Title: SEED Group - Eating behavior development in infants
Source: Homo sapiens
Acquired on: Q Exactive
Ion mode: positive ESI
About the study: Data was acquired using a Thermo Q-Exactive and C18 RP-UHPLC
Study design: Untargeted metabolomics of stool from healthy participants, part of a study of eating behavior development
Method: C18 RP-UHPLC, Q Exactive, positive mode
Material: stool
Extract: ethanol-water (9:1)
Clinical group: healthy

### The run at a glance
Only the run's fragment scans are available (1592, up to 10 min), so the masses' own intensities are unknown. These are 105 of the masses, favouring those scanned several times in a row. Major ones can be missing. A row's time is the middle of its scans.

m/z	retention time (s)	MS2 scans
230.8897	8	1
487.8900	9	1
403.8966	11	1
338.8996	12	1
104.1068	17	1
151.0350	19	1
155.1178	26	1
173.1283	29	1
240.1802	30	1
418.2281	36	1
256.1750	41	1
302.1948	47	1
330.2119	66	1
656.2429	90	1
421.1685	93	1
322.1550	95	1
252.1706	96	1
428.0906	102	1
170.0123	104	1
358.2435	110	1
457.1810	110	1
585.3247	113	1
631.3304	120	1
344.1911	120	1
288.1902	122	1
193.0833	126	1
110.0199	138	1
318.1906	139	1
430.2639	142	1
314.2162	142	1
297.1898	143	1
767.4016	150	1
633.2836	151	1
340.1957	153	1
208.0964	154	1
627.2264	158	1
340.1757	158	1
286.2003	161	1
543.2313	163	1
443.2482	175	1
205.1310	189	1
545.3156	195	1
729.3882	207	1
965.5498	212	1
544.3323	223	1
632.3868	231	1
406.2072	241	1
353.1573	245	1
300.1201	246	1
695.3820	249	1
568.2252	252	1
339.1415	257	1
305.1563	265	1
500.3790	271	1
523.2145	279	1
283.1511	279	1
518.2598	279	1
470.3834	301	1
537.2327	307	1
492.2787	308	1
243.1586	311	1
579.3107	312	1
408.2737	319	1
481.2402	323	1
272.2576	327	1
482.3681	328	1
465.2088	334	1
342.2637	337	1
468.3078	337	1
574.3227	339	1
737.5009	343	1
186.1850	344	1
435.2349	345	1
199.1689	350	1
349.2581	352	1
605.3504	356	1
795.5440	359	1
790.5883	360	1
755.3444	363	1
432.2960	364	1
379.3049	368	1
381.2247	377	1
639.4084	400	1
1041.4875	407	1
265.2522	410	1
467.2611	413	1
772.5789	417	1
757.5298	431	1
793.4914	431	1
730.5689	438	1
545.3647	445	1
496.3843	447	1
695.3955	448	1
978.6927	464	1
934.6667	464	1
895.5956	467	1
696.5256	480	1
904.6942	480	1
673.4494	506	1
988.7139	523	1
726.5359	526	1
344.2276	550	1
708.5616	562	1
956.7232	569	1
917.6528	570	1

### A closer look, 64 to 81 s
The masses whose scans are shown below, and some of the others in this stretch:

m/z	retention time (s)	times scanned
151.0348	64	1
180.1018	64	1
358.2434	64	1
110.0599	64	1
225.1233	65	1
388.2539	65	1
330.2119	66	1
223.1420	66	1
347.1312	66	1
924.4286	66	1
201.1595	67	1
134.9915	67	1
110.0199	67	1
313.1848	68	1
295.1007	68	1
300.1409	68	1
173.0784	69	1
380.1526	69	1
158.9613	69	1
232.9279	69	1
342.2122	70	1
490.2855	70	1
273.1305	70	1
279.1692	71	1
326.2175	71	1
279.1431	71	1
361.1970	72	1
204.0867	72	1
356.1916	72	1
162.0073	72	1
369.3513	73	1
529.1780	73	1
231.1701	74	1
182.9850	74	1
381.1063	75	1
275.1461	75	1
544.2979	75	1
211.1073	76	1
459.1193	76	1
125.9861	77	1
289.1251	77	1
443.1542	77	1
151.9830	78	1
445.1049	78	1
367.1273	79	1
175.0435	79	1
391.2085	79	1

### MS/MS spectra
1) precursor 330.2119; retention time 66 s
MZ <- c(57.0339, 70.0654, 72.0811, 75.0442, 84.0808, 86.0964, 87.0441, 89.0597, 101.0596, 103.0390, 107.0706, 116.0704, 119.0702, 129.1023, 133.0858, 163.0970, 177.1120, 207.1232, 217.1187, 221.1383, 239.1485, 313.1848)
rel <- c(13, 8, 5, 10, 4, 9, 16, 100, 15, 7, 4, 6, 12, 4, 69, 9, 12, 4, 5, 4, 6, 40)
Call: Ion C13H32NO8+, likely [M+NH4]+ of C13H28O8; structure open. Class: Glycerolipids.
Possible structures for C13H28O8 [M+NH4]+ (probability):
  OCCOCCOCCOCC(O)COCCOCCO (in silico) 0.07
  OCCOCCOCCOCCOCC(O)COCCO (in silico) 0.04
  pentaerythritol ethoxylate (3/4 EO/OH), OCCOCC(COCCO)(COCCO)COCCO 0.03
  other 0.86
Annotated peaks:
  m/z 57.0339 C3H5O+
  m/z 75.0442 C3H7O2+
  m/z 87.0441 C4H7O2+
  m/z 89.0597 C4H9O2+
  m/z 101.0596 C5H9O2+
  m/z 103.0390 C4H7O3+
  m/z 107.0706 C4H11O3+
  m/z 119.0702 C5H11O3+
  m/z 163.0970 C7H15O4+
  m/z 177.1120 C8H17O4+
  m/z 239.1485 C10H23O6+ (C3H9NO2 lost)
  m/z 313.1848 C13H29O8+ (NH3 lost)

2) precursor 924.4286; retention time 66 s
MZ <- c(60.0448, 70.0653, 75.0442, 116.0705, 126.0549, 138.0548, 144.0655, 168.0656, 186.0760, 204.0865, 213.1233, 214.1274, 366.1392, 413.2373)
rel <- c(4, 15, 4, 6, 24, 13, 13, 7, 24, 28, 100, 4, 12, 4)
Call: By mass alone: 168.0656 C8H10NO3+, 144.0655 C6H10NO3+, 138.0548 C7H8NO2+, 126.0549 C6H8NO2+, 116.0705 C5H10NO2+, 70.0653 C4H8N+.

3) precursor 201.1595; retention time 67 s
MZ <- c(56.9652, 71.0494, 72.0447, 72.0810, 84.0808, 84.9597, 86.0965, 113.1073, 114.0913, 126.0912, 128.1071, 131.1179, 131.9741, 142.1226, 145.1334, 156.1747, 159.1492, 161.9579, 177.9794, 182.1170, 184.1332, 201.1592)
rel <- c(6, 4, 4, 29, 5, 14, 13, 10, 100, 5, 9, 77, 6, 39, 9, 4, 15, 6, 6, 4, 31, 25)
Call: Ion C10H21N2O2+, likely [M+H]+ of C10H20N2O2; structure open.
Annotated peaks:
  m/z 71.0494 C4H7O+
  m/z 72.0447 C3H6NO+
  m/z 72.0810 C4H10N+
  m/z 84.0808 C5H10N+
  m/z 86.0965 C5H12N+
  m/z 113.1073 C6H13N2+ (C4H8O2 lost)
  m/z 114.0913 C6H12NO+ (C4H9NO lost)
  m/z 126.0912 C7H12NO+ (C3H9NO lost)
  m/z 128.1071 C7H14NO+ (C3H7NO lost)
  m/z 131.1179 C6H15N2O+ (C4H6O lost)
  m/z 142.1226 C8H16NO+ (C2H5NO lost)
  m/z 145.1334 C7H17N2O+ (C3H4O lost)
  m/z 159.1492 C8H19N2O+ (C2H2O lost)
  m/z 184.1332 C10H18NO2+ (NH3 lost)
  m/z 201.1592 C10H21N2O2+ precursor

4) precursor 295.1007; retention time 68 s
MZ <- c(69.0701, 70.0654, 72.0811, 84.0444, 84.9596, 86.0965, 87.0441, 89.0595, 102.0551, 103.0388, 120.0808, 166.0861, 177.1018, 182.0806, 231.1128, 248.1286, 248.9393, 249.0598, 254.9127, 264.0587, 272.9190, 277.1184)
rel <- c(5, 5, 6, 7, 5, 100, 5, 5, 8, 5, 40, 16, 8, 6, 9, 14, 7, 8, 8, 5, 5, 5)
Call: By mass alone: 103.0388 C4H7O3+, 102.0551 C4H8NO2+, 86.0965 C5H12N+, 84.0444 C4H6NO+, 72.0811 C4H10N+, 70.0654 C4H8N+, 69.0701 C5H9+. Commonly read as 86.0965 (leucine or isoleucine immonium), though other structures fit.

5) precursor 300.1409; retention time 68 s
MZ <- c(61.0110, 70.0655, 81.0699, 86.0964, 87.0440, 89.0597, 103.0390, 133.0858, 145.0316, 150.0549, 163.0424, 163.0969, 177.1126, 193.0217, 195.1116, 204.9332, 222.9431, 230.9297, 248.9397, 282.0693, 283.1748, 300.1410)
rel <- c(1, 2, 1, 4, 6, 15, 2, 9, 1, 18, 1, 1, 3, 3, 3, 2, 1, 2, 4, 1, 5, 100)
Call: By mass alone: 103.0390 C4H7O3+, 89.0597 C4H9O2+, 87.0440 C4H7O2+, 86.0964 C5H12N+, 81.0699 C6H9+, 70.0655 C4H8N+. Commonly read as 89.0597 (polyethylene glycol unit), 86.0964 (leucine or isoleucine immonium), though other structures fit.

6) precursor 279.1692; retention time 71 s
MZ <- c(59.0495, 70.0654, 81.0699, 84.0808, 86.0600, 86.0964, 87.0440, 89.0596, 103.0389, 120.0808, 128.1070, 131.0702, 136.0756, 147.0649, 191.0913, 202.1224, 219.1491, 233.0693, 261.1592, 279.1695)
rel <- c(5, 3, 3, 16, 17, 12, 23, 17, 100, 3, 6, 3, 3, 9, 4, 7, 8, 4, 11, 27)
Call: Best ion formula, uncertain: C15H23N2O3+. This scan alone may not settle the call.
Possible structures for C15H22N2O3 [M+H]+ (probability):
  H-Leu-Phe-OH, CC(C)CC(N)C(=O)NC(Cc1ccccc1)C(=O)O 0.08
  H-Ile-Phe, CCC(C)C(N)C(=O)NC(Cc1ccccc1)C(=O)O 0.05
  other 0.87
Annotated peaks:
  m/z 59.0495 C3H7O+
  m/z 84.0808 C5H10N+
  m/z 86.0600 C4H8NO+
  m/z 86.0964 C5H12N+
  m/z 87.0440 C4H7O2+
  m/z 103.0389 C4H7O3+
  m/z 128.1070 C7H14NO+
  m/z 202.1224 C13H16NO+ (C2H7NO2 lost)
  m/z 219.1491 C13H19N2O+ (C2H4O2 lost)
  m/z 261.1592 C15H21N2O2+ (H2O lost)
  m/z 279.1695 C15H23N2O3+ precursor

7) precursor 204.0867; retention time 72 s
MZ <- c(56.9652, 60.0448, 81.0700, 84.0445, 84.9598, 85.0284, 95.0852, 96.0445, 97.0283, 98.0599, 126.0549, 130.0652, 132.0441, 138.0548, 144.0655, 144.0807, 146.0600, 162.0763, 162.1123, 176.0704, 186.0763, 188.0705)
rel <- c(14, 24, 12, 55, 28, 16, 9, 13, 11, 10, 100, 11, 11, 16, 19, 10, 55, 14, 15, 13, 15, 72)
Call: Ion formula C8H14NO5+; adduct and structure open.
Annotated peaks:
  m/z 60.0448 C2H6NO+
  m/z 81.0700 C6H9+
  m/z 84.0445 C4H6NO+
  m/z 85.0284 C4H5O2+
  m/z 95.0852 C7H11+
  m/z 96.0445 C5H6NO+
  m/z 97.0283 C5H5O2+
  m/z 98.0599 C5H8NO+
  m/z 126.0549 C6H8NO2+ (C2H6O3 lost)
  m/z 132.0441 C8H6NO+
  m/z 138.0548 C7H8NO2+
  m/z 144.0655 C6H10NO3+ (C2H4O2 lost)
  m/z 162.0763 C6H12NO4+ (C2H2O lost)
  m/z 186.0763 C8H12NO4+ (H2O lost)

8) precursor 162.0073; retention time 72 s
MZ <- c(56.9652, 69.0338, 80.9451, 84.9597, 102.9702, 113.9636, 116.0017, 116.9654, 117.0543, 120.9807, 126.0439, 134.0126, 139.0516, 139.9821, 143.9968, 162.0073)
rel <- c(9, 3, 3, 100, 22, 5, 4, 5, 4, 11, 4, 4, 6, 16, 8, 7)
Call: Likely metal adduct ion.

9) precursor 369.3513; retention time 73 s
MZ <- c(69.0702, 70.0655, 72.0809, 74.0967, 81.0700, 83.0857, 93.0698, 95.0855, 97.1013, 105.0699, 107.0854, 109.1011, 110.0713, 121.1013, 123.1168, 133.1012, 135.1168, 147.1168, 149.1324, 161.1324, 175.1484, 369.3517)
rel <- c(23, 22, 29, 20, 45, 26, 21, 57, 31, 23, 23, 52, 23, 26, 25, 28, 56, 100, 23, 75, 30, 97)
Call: Level 4: C27H45+.
Annotated peaks:
  m/z 69.0702 C5H9+
  m/z 81.0700 C6H9+
  m/z 83.0857 C6H11+
  m/z 93.0698 C7H9+
  m/z 95.0855 C7H11+
  m/z 97.1013 C7H13+
  m/z 105.0699 C8H9+
  m/z 107.0854 C8H11+
  m/z 109.1011 C8H13+
  m/z 121.1013 C9H13+
  m/z 123.1168 C9H15+
  m/z 135.1168 C10H15+
  m/z 147.1168 C11H15+
  m/z 149.1324 C11H17+
  m/z 161.1324 C12H17+
  m/z 175.1484 C13H19+
  m/z 369.3517 C27H45+ precursor

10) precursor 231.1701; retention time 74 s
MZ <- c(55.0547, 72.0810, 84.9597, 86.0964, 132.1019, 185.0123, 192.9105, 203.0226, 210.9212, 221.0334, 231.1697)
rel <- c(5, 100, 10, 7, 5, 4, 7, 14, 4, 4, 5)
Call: Ion C11H23N2O3+, likely [M+H]+ of C11H22N2O3; structure open. Class: Carboxylic acids and derivatives. This scan alone may not settle the call.
Possible structures for C11H22N2O3 [M+H]+ (probability):
  Valylleucine, CC(C)CC(NC(=O)C(N)C(C)C)C(=O)O 0.18
  ValylIsoleucine, CCC(C)C(NC(=O)C(N)C(C)C)C(=O)O 0.06
  other 0.76
Annotated peaks:
  m/z 55.0547 C4H7+
  m/z 72.0810 C4H10N+
  m/z 86.0964 C5H12N+
  m/z 132.1019 C6H14NO2+ (C5H9NO lost)
  m/z 231.1697 C11H23N2O3+ precursor

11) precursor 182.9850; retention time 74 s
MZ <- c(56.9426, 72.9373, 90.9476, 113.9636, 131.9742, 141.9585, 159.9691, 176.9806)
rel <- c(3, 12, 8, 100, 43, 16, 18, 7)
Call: Likely inorganic or metal-containing ion.

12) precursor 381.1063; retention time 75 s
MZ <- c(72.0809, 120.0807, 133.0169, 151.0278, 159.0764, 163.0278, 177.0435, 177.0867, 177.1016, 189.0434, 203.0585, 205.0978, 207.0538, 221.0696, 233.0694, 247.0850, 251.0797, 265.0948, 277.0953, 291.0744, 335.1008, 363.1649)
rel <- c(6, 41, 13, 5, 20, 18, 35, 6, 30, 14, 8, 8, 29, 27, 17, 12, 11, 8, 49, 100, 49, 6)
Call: Precursor loses CH2O2 to 335.1008. By mass alone: 159.0764 C6H11N2O3+, 120.0807 C8H10N+, 72.0809 C4H10N+. Commonly read as 120.0807 (phenylalanine immonium), though other structures fit.

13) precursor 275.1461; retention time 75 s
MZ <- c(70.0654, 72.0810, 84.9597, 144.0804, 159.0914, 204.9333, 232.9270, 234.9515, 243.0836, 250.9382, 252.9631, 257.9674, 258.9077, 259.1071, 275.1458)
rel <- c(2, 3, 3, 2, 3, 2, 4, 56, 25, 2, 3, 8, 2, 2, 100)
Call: Likely inorganic or metal-containing ion.

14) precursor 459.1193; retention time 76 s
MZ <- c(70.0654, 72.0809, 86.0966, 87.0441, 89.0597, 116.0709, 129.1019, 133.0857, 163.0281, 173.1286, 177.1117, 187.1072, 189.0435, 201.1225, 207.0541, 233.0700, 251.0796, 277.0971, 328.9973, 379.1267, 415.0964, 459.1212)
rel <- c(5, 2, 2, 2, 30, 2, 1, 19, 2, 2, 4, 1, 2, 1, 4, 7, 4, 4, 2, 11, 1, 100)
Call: By mass alone: 173.1286 C8H17N2O2+, 116.0709 C5H10NO2+, 89.0597 C4H9O2+, 87.0441 C4H7O2+, 86.0966 C5H12N+, 72.0809 C4H10N+, 70.0654 C4H8N+. Commonly read as 89.0597 (polyethylene glycol unit), 70.0654 (proline immonium), though other structures fit.

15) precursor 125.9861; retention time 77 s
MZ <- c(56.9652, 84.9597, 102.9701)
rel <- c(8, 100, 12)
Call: Likely calcium adduct ion: CaC3H4NO2+.

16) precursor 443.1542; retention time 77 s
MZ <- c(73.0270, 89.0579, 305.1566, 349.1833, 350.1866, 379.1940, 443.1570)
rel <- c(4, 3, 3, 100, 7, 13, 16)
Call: Best ion formula, uncertain: C19H24N4NaO7+. This ion alone may not settle the call. Much of the strong signal is not assigned to this ion.

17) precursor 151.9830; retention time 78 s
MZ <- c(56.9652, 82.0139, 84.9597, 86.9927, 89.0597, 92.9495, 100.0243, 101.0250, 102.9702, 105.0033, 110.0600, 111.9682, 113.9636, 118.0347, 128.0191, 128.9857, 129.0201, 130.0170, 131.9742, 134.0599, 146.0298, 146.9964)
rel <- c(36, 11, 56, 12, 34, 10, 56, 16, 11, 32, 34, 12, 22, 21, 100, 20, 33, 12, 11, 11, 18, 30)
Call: Unassigned.

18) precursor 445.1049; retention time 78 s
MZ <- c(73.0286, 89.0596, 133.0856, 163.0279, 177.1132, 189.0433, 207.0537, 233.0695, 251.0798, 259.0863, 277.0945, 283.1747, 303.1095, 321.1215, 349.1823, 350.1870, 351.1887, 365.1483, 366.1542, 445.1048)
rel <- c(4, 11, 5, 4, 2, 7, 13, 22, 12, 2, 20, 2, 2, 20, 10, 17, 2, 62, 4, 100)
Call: Precursor loses SO3 to 365.1483. By mass alone: 89.0596 C4H9O2+, 73.0286 C3H5O2+. Commonly read as 89.0596 (polyethylene glycol unit), though other structures fit.

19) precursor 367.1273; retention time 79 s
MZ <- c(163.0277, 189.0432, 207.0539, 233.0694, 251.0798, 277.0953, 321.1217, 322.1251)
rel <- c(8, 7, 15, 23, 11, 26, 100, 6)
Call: Precursor loses CH2O2 to 321.1217. Candidate ion formulas, none certain: C16H25NaO6P+, score 0.16.

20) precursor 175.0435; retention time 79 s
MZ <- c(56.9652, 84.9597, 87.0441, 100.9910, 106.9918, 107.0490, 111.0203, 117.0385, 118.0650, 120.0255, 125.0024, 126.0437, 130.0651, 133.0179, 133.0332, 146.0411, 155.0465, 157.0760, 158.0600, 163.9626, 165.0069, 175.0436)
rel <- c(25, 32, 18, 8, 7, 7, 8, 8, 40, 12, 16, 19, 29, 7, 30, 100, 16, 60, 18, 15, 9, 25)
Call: Precursor loses C2H2O to 133.0332. By mass alone: 130.0651 C9H8N+, 87.0441 C4H7O2+. Commonly read as 130.0651 (indole methylene), though other structures fit.

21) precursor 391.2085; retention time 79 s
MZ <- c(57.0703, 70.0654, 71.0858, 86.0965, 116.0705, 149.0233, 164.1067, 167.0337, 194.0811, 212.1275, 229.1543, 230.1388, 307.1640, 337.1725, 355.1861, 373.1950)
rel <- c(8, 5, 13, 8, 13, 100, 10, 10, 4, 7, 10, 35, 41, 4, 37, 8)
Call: Ion C17H31N2O8+, likely [M+H]+ of C17H30N2O8; structure open. Class: Carboxylic acids and derivatives. This scan alone may not settle the call.
Possible structures for C17H30N2O8 [M+H]+ (probability):
  CC(C)CC(NCC(=O)C(O)C(O)C(O)CO)C(=O)N1CCCC1C(=O)O (in silico) 0.13
  other 0.87
Annotated peaks:
  m/z 57.0703 C4H9+
  m/z 70.0654 C4H8N+
  m/z 71.0858 C5H11+
  m/z 86.0965 C5H12N+
  m/z 116.0705 C5H10NO2+
  m/z 149.0233 C8H5O3+
  m/z 164.1067 C10H14NO+
  m/z 167.0337 C8H7O4+
  m/z 194.0811 C10H12NO3+
  m/z 212.1275 C11H18NO3+
  m/z 229.1543 C11H21N2O3+
  m/z 230.1388 C11H20NO4+
  m/z 307.1640 C16H23N2O4+
  m/z 355.1861 C17H27N2O6+ (2 H2O lost)

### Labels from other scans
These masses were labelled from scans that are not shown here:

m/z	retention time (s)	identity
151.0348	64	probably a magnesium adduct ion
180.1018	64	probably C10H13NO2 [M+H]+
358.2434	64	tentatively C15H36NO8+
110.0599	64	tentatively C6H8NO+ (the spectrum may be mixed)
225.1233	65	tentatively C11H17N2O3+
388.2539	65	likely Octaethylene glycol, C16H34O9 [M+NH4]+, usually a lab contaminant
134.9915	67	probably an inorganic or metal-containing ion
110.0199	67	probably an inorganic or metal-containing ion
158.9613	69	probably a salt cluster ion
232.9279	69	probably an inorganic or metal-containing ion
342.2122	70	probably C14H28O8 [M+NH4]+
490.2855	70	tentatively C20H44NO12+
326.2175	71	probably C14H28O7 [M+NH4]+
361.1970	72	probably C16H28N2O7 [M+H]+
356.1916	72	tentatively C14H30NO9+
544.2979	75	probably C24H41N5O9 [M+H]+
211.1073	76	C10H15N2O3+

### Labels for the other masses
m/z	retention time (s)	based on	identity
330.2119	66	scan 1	probably C13H28O8 [M+NH4]+
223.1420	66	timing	probably [M+Na]+ of the molecule that gives 201.1595 (C10H20N2O2)
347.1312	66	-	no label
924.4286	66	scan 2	no label
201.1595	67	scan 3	probably C10H20N2O2 [M+H]+
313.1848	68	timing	probably [M+H]+ of the molecule that gives 330.2119 (C13H28O8)
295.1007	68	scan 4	no label
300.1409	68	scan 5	no label
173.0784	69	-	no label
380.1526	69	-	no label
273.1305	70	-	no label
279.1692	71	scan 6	tentatively C15H23N2O3+
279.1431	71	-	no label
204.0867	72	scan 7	C8H14NO5+
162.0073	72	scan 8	probably a metal adduct ion
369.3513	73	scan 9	C27H45+
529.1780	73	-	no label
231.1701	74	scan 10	probably C11H22N2O3 [M+H]+
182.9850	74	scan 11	probably an inorganic or metal-containing ion
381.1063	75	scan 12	no label
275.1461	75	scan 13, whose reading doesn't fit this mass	no label
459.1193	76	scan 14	no label
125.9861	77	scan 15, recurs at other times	probably a calcium adduct ion (perhaps background, or a peak's tail)
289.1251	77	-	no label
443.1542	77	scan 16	tentatively C19H24N4NaO7+ (the spectrum may be mixed)
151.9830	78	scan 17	no label
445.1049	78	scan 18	no label
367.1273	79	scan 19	no label
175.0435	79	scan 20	no label
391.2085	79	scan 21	probably C17H30N2O8 [M+H]+

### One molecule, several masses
- At 66 s, 2 masses probably come from one molecule, C13H28O8: 330.2119 [M+NH4]+ and 313.1848 [M+H]+.
- At 67 s, 2 masses probably come from one molecule, C10H20N2O2: 201.1595 [M+H]+ and 223.1420 [M+Na]+.